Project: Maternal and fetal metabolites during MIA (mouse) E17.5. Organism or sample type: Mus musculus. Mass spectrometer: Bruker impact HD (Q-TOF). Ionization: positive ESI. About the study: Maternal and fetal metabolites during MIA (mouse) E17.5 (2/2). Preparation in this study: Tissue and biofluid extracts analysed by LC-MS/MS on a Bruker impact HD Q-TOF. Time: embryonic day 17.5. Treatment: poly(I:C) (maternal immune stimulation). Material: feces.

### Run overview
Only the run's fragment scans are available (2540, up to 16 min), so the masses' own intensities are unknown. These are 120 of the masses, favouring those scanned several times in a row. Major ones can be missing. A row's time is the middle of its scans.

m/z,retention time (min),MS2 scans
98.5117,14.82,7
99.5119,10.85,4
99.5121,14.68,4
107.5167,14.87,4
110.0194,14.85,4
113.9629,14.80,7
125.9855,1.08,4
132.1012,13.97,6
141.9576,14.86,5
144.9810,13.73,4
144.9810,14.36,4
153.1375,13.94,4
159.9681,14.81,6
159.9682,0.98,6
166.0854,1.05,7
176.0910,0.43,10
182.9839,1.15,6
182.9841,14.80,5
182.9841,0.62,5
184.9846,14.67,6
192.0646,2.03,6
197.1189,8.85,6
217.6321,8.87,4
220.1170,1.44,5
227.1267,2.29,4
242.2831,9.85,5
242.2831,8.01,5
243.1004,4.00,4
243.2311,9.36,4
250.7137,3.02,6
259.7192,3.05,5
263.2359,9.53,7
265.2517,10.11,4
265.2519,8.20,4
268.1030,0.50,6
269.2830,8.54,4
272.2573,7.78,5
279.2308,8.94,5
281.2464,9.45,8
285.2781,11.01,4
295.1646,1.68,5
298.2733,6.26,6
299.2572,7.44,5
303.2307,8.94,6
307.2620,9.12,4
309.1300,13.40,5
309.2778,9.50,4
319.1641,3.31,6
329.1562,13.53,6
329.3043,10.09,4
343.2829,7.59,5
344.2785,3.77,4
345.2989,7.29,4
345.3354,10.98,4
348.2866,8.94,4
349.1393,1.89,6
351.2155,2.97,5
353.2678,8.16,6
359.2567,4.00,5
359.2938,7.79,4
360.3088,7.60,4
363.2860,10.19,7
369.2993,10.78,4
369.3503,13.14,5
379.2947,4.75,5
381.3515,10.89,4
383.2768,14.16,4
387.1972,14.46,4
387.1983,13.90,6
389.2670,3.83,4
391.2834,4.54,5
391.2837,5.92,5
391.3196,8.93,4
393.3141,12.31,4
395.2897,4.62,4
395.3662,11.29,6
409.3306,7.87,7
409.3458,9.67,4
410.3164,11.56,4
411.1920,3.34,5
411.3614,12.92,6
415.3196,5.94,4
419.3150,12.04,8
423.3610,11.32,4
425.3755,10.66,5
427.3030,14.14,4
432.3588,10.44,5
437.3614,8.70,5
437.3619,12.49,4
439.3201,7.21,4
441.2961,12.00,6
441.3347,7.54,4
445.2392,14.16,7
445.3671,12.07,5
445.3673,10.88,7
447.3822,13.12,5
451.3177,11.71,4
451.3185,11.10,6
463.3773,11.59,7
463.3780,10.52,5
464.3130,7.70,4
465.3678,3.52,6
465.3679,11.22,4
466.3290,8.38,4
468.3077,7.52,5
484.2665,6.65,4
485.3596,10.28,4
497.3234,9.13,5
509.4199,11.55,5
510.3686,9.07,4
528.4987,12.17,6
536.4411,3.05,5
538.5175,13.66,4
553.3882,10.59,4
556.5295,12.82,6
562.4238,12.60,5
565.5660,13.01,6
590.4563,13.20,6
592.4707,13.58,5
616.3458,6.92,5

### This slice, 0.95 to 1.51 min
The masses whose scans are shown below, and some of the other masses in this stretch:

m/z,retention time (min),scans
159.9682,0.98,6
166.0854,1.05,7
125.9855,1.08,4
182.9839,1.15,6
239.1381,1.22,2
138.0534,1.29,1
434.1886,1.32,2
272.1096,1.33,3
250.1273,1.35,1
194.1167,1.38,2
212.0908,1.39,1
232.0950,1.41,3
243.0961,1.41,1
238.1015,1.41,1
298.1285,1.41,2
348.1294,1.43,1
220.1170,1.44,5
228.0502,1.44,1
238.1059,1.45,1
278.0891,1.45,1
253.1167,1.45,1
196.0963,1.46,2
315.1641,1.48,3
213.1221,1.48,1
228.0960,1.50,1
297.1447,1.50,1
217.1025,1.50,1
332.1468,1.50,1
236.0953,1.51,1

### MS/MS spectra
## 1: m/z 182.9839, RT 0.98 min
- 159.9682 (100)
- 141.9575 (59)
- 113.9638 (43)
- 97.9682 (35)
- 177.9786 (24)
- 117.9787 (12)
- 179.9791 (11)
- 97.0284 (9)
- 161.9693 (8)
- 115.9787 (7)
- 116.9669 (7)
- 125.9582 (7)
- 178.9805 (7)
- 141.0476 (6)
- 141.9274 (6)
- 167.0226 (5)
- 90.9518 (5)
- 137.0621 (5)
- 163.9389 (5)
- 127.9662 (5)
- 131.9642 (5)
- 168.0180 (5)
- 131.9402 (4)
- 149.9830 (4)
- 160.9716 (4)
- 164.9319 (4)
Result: Likely inorganic or metal-containing ion.

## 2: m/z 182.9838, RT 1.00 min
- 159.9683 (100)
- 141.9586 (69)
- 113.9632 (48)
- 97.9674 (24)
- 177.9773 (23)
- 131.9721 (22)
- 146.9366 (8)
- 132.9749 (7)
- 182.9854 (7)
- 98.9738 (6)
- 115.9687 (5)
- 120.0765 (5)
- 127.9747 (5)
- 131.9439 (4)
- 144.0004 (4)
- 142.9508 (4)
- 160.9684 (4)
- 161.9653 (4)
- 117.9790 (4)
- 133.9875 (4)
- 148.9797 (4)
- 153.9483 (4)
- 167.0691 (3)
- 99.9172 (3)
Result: Likely inorganic or metal-containing ion.

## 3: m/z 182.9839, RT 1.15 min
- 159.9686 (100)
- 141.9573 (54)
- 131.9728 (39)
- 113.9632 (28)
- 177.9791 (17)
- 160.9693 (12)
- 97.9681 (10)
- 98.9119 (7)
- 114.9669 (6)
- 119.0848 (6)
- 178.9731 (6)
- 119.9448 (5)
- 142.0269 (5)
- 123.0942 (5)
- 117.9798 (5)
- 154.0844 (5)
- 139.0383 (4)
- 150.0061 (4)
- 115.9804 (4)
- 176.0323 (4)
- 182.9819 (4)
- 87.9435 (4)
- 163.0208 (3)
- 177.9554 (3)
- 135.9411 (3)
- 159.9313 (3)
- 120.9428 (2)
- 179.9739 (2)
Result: Likely inorganic or metal-containing ion.

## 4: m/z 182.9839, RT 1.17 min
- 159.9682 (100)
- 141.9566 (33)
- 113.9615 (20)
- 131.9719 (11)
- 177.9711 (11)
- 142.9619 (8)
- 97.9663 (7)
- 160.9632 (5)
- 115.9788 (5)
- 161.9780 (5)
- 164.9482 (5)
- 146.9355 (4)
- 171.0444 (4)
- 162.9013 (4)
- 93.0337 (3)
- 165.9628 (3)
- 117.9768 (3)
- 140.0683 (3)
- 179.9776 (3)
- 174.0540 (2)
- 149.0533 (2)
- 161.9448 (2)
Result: Likely inorganic or metal-containing ion.

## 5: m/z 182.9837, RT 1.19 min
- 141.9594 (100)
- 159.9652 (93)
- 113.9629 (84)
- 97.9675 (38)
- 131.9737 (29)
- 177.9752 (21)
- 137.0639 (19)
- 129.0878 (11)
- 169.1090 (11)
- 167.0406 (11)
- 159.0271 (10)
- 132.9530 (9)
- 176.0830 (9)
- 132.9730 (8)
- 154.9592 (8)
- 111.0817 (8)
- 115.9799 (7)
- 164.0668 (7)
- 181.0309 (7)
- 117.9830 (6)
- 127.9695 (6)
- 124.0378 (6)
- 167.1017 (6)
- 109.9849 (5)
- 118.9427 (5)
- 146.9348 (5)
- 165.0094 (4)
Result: Likely inorganic or metal-containing ion.

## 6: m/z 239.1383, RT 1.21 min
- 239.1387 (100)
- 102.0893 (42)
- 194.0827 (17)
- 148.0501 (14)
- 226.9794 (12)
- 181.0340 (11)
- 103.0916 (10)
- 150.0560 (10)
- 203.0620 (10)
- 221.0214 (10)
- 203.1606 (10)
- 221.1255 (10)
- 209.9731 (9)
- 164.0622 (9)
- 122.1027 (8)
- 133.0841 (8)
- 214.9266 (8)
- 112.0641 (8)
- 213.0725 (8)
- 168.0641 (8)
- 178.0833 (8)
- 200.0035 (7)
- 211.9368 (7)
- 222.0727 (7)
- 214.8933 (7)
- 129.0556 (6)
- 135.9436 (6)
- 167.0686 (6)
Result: Tentative composition C12H19N2O3+.

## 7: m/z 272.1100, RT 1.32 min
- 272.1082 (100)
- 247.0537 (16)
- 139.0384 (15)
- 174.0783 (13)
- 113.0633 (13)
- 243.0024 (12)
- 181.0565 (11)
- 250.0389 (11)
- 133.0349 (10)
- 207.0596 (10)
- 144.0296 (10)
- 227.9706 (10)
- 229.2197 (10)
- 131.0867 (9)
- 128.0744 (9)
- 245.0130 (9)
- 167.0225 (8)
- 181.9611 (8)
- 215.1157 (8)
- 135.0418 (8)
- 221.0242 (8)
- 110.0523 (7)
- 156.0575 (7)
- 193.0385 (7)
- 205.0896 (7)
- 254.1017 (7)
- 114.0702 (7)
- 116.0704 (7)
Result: Tentative composition C10H19NNaO6+. This ion alone may not settle the call.

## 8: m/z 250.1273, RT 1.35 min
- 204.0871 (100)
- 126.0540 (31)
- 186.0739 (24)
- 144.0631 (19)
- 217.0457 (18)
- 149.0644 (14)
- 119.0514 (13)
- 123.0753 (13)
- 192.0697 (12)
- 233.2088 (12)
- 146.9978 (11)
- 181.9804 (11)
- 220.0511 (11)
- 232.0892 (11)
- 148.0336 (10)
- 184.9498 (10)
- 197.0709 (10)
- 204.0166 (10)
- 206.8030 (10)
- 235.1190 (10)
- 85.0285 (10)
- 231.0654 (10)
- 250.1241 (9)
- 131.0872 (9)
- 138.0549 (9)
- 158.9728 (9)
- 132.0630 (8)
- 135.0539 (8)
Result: C10H20NO6+; most likely C10H19NO6 as [M+H]+. No structure assigned.

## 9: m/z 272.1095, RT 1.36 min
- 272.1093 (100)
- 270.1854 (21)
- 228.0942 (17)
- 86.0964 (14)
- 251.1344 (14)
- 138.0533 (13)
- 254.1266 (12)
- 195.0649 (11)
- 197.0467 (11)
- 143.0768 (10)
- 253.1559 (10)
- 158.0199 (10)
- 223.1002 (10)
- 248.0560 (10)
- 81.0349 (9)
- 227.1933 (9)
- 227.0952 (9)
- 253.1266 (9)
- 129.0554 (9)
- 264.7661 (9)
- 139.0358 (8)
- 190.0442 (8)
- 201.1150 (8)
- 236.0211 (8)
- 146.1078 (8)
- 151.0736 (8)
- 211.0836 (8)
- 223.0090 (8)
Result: Elutes with scan 8, and together they fit one molecule, C10H19NO6, as [M+H]+ there and [M+Na]+ here. The ion is then C10H19NNaO6+.

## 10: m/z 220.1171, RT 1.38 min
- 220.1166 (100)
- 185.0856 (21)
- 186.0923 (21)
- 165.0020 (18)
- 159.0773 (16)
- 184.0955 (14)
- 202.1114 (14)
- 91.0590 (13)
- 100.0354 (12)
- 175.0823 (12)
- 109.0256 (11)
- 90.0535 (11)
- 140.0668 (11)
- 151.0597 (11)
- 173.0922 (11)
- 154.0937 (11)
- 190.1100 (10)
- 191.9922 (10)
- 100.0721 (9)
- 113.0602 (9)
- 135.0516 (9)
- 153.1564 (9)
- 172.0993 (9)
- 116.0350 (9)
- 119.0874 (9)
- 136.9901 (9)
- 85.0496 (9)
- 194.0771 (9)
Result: Tentative composition C9H18NO5+.

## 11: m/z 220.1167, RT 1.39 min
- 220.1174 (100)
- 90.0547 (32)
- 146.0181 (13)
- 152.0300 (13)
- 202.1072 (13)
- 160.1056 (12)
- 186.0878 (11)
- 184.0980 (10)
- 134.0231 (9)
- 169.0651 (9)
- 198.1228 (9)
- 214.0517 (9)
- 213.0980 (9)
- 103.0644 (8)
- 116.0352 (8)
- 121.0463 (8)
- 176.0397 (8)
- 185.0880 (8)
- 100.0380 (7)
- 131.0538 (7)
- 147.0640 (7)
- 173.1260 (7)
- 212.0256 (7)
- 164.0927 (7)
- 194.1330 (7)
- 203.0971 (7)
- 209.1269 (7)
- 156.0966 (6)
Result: Tentative composition C9H18NO5+.

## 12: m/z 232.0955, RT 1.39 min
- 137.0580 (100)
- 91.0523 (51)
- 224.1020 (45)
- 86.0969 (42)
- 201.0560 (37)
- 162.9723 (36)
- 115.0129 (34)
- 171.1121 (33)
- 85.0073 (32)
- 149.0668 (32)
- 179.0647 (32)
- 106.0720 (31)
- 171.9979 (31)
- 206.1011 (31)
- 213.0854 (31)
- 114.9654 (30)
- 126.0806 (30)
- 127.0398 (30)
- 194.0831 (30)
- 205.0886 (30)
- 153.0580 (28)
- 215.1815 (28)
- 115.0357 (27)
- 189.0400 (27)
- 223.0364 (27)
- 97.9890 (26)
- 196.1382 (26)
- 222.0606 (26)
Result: By mass alone: 86.0969 C5H12N+. Commonly read as 86.0969 (leucine or isoleucine immonium), though other structures fit.

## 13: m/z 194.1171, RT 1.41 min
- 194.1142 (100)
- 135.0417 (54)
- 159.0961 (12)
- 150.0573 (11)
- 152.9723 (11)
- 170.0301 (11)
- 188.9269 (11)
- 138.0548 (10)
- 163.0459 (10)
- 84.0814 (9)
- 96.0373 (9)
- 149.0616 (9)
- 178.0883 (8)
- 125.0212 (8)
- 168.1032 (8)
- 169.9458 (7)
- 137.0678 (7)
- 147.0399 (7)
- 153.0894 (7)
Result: Losses from the precursor: C4H8 to 138.0548. By mass alone: 138.0548 C7H8NO2+, 84.0814 C5H10N+. Commonly read as 84.0814 (lysine or pipecolate immonium), though other structures fit.

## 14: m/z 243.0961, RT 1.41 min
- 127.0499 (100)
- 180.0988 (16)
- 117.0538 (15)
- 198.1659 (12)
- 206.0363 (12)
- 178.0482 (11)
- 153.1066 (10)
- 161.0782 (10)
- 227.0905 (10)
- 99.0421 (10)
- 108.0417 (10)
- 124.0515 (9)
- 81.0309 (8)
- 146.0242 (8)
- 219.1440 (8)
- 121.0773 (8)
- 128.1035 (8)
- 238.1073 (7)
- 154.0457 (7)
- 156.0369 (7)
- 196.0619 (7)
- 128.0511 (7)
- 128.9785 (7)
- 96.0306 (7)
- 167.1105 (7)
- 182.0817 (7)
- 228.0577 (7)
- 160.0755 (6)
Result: Ion formula C10H15N2O5+; adduct and structure open.
Structure candidates for C10H14N2O5 [M+H]+, most likely first:
- Thymidine, Cc1cn(C2CC(O)C(CO)O2)c(=O)[nH]c1=O: 21%
- 5-Methyl-3-deoxyuridine, Cc1cn(C2OC(CO)CC2O)c(=O)[nH]c1=O: 3%
- other: 76%
Peaks:
- 117.0538: C5H9O3+
- 127.0499: C5H7N2O2+
- 178.0482: C9H8NO3+

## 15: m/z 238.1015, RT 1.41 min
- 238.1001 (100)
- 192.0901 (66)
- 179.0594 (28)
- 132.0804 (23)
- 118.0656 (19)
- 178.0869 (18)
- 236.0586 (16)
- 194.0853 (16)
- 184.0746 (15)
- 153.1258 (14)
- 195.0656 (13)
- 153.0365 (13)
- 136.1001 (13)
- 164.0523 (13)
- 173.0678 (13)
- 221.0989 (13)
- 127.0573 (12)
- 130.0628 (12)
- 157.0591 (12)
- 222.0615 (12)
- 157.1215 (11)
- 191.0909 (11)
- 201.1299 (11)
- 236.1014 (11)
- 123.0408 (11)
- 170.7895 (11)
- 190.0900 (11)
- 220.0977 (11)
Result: By mass alone: 132.0804 C9H10N+.

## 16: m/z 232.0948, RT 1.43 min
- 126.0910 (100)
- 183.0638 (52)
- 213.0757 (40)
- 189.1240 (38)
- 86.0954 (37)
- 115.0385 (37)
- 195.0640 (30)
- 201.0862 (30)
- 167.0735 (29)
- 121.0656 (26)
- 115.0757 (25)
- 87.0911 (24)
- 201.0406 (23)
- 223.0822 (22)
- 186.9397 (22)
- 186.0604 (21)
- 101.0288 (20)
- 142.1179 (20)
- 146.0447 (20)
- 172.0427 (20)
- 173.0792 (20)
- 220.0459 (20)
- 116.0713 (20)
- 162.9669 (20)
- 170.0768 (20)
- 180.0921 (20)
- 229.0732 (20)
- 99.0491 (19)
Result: By mass alone: 126.0910 C7H12NO+, 115.0757 C6H11O2+, 115.0385 C5H7O3+, 87.0911 C4H11N2+, 86.0954 C5H12N+. Commonly read as 86.0954 (leucine or isoleucine immonium), though other structures fit.

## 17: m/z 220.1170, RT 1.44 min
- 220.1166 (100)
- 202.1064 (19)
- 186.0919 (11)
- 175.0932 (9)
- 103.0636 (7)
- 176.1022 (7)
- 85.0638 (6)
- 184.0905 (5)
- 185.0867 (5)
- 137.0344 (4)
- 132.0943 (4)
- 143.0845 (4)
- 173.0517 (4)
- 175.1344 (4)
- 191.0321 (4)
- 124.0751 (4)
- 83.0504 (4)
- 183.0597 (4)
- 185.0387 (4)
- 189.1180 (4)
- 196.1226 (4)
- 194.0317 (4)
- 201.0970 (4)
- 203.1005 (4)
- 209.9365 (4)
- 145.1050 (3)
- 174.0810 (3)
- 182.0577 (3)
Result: Tentative composition C9H18NO5+.

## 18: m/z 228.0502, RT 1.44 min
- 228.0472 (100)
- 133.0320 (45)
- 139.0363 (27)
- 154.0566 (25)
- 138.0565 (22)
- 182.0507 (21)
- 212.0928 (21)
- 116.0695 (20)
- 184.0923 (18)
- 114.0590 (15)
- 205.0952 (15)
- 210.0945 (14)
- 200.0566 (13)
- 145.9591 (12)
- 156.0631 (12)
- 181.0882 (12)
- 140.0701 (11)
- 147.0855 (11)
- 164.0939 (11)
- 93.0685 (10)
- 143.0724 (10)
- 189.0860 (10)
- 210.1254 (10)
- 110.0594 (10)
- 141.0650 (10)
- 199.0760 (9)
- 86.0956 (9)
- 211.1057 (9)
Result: Tentative composition C9H10NO6+. This spectrum alone may not be enough to confirm it. Some main peaks are unassigned, so the spectrum may be mixed.

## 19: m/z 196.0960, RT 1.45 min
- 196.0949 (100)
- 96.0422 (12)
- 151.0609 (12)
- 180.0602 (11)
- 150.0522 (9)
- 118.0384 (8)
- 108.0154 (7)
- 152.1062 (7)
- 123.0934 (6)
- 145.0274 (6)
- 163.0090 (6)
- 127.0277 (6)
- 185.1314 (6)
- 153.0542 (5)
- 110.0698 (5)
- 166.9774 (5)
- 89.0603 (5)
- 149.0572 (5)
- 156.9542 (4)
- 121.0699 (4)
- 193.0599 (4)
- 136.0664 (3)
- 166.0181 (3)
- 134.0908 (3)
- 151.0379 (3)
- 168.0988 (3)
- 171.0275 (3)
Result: C10H14NO3+; most likely C10H13NO3 as [M+H]+. No structure assigned.

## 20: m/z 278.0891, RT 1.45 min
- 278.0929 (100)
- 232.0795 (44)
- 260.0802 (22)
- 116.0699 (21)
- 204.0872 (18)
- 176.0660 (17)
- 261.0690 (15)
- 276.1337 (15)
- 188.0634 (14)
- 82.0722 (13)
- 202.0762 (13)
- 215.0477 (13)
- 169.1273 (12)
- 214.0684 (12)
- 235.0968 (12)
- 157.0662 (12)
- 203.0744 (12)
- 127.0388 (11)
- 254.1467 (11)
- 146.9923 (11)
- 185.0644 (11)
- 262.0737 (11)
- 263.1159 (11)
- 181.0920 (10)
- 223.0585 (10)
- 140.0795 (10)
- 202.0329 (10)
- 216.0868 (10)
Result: Losses from the precursor: C2H2O3 to 204.0872. By mass alone: 127.0388 C6H7O3+, 116.0699 C5H10NO2+.

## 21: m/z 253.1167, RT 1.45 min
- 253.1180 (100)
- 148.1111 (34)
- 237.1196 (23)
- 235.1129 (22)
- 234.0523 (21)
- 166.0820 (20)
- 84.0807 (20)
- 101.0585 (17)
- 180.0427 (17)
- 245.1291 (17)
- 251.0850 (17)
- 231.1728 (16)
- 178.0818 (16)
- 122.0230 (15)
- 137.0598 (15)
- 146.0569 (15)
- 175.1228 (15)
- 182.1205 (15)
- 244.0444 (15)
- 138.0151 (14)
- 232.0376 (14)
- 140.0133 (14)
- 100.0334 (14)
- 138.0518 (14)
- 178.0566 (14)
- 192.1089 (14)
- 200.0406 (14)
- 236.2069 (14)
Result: Tentative composition C12H17N2O4+. A better scan would help confirm this.

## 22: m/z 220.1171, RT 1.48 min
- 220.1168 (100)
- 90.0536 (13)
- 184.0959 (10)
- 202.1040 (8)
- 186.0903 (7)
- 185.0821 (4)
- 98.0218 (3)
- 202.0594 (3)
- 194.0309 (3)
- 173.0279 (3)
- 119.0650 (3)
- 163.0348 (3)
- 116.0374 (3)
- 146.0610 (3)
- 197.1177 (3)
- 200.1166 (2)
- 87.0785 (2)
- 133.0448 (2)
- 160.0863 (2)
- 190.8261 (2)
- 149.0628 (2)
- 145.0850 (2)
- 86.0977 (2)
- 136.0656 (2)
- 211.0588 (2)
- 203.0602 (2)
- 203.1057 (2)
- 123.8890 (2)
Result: [M+H]+ of C9H17NO5; best candidate, uncertain: pantothenic acid, CC(C)(CO)C(O)C(=O)NCCC(=O)O.

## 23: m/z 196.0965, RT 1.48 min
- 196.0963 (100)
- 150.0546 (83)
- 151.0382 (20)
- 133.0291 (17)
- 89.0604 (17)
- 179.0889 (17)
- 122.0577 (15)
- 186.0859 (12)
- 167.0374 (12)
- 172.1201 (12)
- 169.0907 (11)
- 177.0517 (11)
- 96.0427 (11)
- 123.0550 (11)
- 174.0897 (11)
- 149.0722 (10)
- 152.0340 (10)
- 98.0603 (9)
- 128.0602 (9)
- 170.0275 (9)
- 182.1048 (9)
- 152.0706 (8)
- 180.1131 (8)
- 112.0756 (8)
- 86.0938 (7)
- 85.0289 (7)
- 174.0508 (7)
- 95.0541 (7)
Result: C10H14NO3+; most likely C10H13NO3 as [M+H]+. No structure assigned.

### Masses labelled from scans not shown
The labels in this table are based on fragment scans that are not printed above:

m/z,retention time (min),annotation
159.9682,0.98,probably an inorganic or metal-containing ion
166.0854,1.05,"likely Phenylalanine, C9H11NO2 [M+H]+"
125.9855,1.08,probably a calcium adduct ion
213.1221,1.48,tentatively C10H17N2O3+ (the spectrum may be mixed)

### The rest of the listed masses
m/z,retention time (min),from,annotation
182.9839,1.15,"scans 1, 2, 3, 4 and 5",probably an inorganic or metal-containing ion
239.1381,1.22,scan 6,tentatively C12H19N2O3+
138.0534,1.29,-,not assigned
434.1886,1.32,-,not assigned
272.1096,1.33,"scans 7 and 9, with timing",probably [M+Na]+ of the molecule that gives 250.1273 (C10H19NO6)
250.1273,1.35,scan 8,probably C10H19NO6 [M+H]+
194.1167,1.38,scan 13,not assigned
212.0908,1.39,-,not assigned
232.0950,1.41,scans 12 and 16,not assigned
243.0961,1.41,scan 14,C10H15N2O5+
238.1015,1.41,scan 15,not assigned
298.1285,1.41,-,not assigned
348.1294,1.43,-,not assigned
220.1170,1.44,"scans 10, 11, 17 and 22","tentatively pantothenic acid, C9H17NO5 [M+H]+"
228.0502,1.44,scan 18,tentatively C9H10NO6+ (the spectrum may be mixed)
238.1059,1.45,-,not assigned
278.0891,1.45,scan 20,not assigned
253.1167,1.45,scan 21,tentatively C12H17N2O4+
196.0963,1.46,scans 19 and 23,probably C10H13NO3 [M+H]+
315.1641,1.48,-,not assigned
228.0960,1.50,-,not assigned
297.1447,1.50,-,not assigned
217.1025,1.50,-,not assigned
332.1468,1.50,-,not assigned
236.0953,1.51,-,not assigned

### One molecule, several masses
- At 1.35 min, 2 masses probably come from one molecule, C10H19NO6: 250.1273 [M+H]+ and 272.1096 [M+Na]+.